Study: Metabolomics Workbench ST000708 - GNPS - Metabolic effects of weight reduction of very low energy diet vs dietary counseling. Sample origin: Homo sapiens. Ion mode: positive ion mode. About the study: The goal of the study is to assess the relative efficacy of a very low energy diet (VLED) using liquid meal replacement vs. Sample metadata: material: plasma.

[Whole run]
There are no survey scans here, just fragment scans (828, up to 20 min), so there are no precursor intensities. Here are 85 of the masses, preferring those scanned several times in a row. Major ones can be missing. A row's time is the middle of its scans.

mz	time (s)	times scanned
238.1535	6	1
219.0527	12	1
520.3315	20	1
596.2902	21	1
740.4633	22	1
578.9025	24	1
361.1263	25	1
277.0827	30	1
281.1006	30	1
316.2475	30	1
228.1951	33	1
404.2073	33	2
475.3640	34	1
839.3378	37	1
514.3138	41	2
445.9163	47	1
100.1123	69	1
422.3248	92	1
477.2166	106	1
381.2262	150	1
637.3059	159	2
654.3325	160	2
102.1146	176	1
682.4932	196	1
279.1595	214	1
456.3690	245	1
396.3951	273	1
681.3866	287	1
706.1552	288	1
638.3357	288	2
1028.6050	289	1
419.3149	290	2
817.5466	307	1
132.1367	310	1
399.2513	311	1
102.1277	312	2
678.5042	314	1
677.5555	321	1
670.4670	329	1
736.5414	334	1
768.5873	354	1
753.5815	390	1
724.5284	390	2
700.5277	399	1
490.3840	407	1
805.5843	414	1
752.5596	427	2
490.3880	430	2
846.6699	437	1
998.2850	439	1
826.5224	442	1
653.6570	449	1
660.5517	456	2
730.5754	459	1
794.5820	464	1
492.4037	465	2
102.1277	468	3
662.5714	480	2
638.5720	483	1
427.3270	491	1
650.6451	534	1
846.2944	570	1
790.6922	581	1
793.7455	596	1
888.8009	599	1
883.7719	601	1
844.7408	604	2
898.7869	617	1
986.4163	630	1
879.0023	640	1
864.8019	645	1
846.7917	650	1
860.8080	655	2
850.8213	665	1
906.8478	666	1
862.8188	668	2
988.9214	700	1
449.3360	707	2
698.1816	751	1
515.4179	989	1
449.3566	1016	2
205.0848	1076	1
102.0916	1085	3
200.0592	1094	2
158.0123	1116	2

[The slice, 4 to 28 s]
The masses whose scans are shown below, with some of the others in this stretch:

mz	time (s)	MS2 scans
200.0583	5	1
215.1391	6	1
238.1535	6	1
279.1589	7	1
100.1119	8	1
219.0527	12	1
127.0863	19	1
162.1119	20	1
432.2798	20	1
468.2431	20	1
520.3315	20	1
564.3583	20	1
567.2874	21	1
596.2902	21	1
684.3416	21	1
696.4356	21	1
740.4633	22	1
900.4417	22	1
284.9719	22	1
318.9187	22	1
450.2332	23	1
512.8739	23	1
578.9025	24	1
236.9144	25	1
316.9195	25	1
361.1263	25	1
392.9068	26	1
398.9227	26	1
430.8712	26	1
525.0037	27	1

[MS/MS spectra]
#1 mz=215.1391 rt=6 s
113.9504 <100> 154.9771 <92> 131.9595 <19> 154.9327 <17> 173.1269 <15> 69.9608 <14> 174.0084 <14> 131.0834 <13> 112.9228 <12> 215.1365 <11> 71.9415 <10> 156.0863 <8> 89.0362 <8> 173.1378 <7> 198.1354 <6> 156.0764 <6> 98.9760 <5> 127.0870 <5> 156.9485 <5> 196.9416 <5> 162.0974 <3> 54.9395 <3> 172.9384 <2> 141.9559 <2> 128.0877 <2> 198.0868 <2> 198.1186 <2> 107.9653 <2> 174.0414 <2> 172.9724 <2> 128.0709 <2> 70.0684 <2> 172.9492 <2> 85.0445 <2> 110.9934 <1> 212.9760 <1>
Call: Tentative composition C10H19N2O3+. This ion alone may not settle the call. Some main peaks are unassigned, so the spectrum may be mixed.

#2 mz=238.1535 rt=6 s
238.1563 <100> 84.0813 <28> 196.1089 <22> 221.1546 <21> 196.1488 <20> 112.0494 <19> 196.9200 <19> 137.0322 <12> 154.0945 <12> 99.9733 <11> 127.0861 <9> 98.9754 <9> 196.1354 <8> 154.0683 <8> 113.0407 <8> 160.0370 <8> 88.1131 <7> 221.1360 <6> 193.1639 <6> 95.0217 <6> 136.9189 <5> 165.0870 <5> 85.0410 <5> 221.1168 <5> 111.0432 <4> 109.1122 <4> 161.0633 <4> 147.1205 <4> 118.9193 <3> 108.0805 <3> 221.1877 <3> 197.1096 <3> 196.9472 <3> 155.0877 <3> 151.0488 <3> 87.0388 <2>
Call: Fragments with one fitting formula: 108.0805 C7H10N+, 84.0813 C5H10N+. Commonly read as 84.0813 (lysine or pipecolate immonium), though other structures fit. No formula scored well. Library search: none.

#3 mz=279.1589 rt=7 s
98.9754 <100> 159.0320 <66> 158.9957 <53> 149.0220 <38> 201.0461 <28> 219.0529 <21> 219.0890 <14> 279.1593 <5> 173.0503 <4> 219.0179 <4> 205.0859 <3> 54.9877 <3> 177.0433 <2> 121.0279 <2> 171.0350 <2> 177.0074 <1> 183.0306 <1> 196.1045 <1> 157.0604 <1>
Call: Probably not a sample metabolite as such: calcium adduct ion, CaC10H27N2O4+. (p = 0.73)

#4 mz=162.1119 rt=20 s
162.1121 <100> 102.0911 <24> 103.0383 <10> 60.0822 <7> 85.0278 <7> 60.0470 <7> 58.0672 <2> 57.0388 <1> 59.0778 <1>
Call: The ion is C7H16NO3+. (p = 0.99).
Fragment ions: 162.1121: C7H16NO3+ (precursor); 103.0383: C4H7O3+ loss of C3H9N; 102.0911: C5H12NO+ loss of C2H4O2; 85.0278: C4H5O2+

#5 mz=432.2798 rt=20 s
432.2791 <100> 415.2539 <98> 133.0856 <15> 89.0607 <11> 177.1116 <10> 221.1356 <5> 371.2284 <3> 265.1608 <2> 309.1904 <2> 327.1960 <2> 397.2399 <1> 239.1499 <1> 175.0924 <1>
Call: [M+NH4]+ of C18H38O10, probably Nonaethylene glycol, OCCOCCOCCOCCOCCOCCOCCOCCOCCO. (p = 0.86).
Fragment ions: 432.2791: C18H42NO10+ (precursor); 415.2539: C18H39O10+ loss of NH3; 177.1116: C8H17O4+ (*CCOCCOCCOCCO); 133.0856: C6H13O3+ (*CCOCCOCCO)
Candidates for C18H38O10 [M+NH4]+, with the chance of each: Nonaethylene glycol, OCCOCCOCCOCCOCCOCCOCCOCCOCCO 0.86; none of these 0.14

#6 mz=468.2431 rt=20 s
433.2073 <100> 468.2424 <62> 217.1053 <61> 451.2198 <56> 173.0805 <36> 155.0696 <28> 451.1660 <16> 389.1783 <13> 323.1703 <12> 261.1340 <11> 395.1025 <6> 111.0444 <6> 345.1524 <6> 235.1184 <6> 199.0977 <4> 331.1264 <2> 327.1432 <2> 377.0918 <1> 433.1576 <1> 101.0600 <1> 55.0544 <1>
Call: Likely formula C20H34O11 ([M+NH4]+, ion C20H38NO11+). (p = 0.92).
Fragment ions: 468.2424: C20H38NO11+ (precursor); 433.2073: C20H33O10+ loss of H2O + NH3; 389.1783: C18H29O9+; 323.1703: C14H27O8+; 261.1340: C12H21O6+; 235.1184: C10H19O6+; 173.0805: C8H13O4+; 155.0696: C8H11O3+; 111.0444: C6H7O2+
Candidates for C20H34O11 [M+NH4]+, with the chance of each: O=C(O)CCCCC(=O)OCCOCCOC(=O)CCCCC(=O)OCCOCCO (in silico) 0.11; none of these 0.89

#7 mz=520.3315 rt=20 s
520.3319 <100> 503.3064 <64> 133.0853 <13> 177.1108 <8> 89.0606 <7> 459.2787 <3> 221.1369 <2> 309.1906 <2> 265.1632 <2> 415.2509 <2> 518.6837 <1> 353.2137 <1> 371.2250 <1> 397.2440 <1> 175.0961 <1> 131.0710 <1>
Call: [M+NH4]+ of C22H46O12, probably undecaethylene glycol, OCCOCCOCCOCCOCCOCCOCCOCCOCCOCCOCCO. (p = 0.85). Likely class: Organooxygen compounds.
Fragment ions: 520.3319: C22H50NO12+ (precursor); 503.3064: C22H47O12+ loss of NH3; 133.0853: C6H13O3+ (*CCOCCOCCO); 89.0606: C4H9O2+ (*CCOCCO)
Candidates for C22H46O12 [M+NH4]+, with the chance of each: undecaethylene glycol, OCCOCCOCCOCCOCCOCCOCCOCCOCCOCCOCCO 0.85; none of these 0.15

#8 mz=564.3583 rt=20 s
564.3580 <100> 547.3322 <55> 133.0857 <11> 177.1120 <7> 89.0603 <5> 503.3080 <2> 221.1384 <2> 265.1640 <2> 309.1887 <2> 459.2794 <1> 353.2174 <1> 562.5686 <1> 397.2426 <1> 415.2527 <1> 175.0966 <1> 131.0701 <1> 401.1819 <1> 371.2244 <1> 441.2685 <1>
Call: [M+NH4]+ of C24H50O13, probably dodecaethylene glycol, OCCOCCOCCOCCOCCOCCOCCOCCOCCOCCOCCOCCO. (p = 0.80).
Fragment ions: 564.3580: C24H54NO13+ (precursor); 547.3322: C24H51O13+ loss of NH3; 503.3080: C22H47O12+ (*OCCOCCOCCOCCOCCOCCOCCOCCOCCOCCOCCO); 177.1120: C8H17O4+ (*CCOCCOCCOCCO); 133.0857: C6H13O3+ (*CCOCCOCCO); 89.0603: C4H9O2+ (*CCOCCO)
Candidates for C24H50O13 [M+NH4]+, with the chance of each: dodecaethylene glycol, OCCOCCOCCOCCOCCOCCOCCOCCOCCOCCOCCOCCO 0.80; none of these 0.20

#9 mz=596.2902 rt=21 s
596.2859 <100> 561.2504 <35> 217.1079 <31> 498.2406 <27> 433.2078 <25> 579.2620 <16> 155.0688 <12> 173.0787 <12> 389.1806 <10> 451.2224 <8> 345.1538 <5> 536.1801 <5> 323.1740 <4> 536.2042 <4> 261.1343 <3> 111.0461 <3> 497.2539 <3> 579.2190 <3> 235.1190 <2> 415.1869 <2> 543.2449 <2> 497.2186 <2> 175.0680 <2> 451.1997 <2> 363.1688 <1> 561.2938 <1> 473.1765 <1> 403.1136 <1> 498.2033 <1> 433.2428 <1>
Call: Neutral losses: NH3 to 579.2620, H2O + NH3 to 561.2504. No formula scored well. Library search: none.

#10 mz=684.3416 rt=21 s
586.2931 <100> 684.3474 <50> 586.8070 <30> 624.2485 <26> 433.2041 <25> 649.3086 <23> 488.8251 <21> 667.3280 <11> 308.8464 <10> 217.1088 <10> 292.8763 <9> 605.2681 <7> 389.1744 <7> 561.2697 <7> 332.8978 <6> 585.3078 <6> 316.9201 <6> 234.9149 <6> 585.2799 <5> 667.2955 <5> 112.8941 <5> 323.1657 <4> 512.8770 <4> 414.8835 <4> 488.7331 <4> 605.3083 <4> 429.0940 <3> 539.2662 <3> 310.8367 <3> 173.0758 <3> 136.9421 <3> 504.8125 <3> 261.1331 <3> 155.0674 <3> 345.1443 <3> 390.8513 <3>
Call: The ion is C30H54NO16+. This scan alone may not settle the call.

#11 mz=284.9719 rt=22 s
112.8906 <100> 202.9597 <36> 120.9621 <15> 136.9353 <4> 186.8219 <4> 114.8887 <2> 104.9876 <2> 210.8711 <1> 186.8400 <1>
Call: Reads as inorganic or metal-containing ion. (p = 0.80)

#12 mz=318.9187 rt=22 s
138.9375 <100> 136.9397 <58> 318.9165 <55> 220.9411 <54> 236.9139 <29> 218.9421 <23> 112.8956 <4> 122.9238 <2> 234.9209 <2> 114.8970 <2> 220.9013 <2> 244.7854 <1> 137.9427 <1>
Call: Reads as inorganic or metal-containing ion. (p = 0.80)

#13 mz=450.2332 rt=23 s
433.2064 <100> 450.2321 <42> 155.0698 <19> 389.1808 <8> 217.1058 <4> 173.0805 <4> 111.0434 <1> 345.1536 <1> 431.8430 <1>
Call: [M+NH4]+ of C20H32O10, probably 1,4,7,14,17,20-hexaoxacyclohexacosane-8,13,21,26-tetrone, O=C1CCCCC(=O)OCCOCCOC(=O)CCCCC(=O)OCCOCCO1. (p = 0.74).
Fragment ions: 450.2321: C20H36NO10+ (precursor); 433.2064: C20H33O10+ loss of NH3; 389.1808: C18H29O9+ loss of C2H7NO; 217.1058: C10H17O5+; 173.0805: C8H13O4+; 155.0698: C8H11O3+
Candidates for C20H32O10 [M+NH4]+, with the chance of each: 1,4,7,14,17,20-hexaoxacyclohexacosane-8,13,21,26-tetrone, O=C1CCCCC(=O)OCCOCCOC(=O)CCCCC(=O)OCCOCCO1 0.74; none of these 0.26

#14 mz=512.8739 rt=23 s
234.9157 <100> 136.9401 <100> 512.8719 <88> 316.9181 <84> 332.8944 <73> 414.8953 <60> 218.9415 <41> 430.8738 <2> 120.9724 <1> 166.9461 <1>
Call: Reads as inorganic or metal-containing ion. (p = 0.80)

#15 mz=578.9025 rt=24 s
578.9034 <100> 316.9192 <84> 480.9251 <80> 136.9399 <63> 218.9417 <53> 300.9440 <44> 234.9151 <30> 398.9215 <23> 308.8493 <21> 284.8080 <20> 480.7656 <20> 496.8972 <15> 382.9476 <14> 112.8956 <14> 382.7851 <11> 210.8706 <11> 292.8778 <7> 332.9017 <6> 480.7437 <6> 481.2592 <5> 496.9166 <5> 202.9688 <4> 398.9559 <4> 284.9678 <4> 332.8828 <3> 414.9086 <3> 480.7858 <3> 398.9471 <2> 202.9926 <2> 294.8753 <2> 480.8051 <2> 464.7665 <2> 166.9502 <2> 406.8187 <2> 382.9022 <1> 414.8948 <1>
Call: Reads as inorganic or metal-containing ion. (p = 0.80)

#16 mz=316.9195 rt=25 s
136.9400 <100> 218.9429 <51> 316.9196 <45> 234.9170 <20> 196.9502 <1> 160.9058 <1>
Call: Probably not a sample metabolite as such: salt cluster ion, C4H9O8PNaK2+. (p = 0.97)

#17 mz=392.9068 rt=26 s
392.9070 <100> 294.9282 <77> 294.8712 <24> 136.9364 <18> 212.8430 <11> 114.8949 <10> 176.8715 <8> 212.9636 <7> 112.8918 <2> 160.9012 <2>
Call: Reads as inorganic or metal-containing ion. (p = 0.80)

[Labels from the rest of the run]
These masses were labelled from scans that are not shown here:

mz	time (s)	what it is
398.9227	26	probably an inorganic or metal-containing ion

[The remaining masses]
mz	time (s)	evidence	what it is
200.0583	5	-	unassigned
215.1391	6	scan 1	tentatively C10H19N2O3+ (the spectrum may be mixed)
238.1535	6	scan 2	unassigned
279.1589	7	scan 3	probably a calcium adduct ion
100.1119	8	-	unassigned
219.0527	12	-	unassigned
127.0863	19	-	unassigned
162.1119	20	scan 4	C7H16NO3+
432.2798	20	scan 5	likely Nonaethylene glycol, C18H38O10 [M+NH4]+, usually a lab contaminant
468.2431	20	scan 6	probably C20H34O11 [M+NH4]+
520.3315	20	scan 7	likely undecaethylene glycol, C22H46O12 [M+NH4]+, usually a lab contaminant
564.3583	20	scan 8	likely dodecaethylene glycol, C24H50O13 [M+NH4]+, usually a lab contaminant
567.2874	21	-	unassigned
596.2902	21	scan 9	unassigned
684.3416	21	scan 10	probably C30H54NO16+
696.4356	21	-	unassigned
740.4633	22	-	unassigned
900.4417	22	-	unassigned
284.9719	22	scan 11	probably an inorganic or metal-containing ion
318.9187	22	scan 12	probably an inorganic or metal-containing ion
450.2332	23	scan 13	likely 1,4,7,14,17,20-hexaoxacyclohexacosane-8,13,21,26-tetrone, C20H32O10 [M+NH4]+, usually a lab contaminant
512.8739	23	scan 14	probably an inorganic or metal-containing ion
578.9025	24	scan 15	probably an inorganic or metal-containing ion
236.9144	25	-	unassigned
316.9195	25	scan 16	probably a salt cluster ion
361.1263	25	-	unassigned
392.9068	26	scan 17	probably an inorganic or metal-containing ion
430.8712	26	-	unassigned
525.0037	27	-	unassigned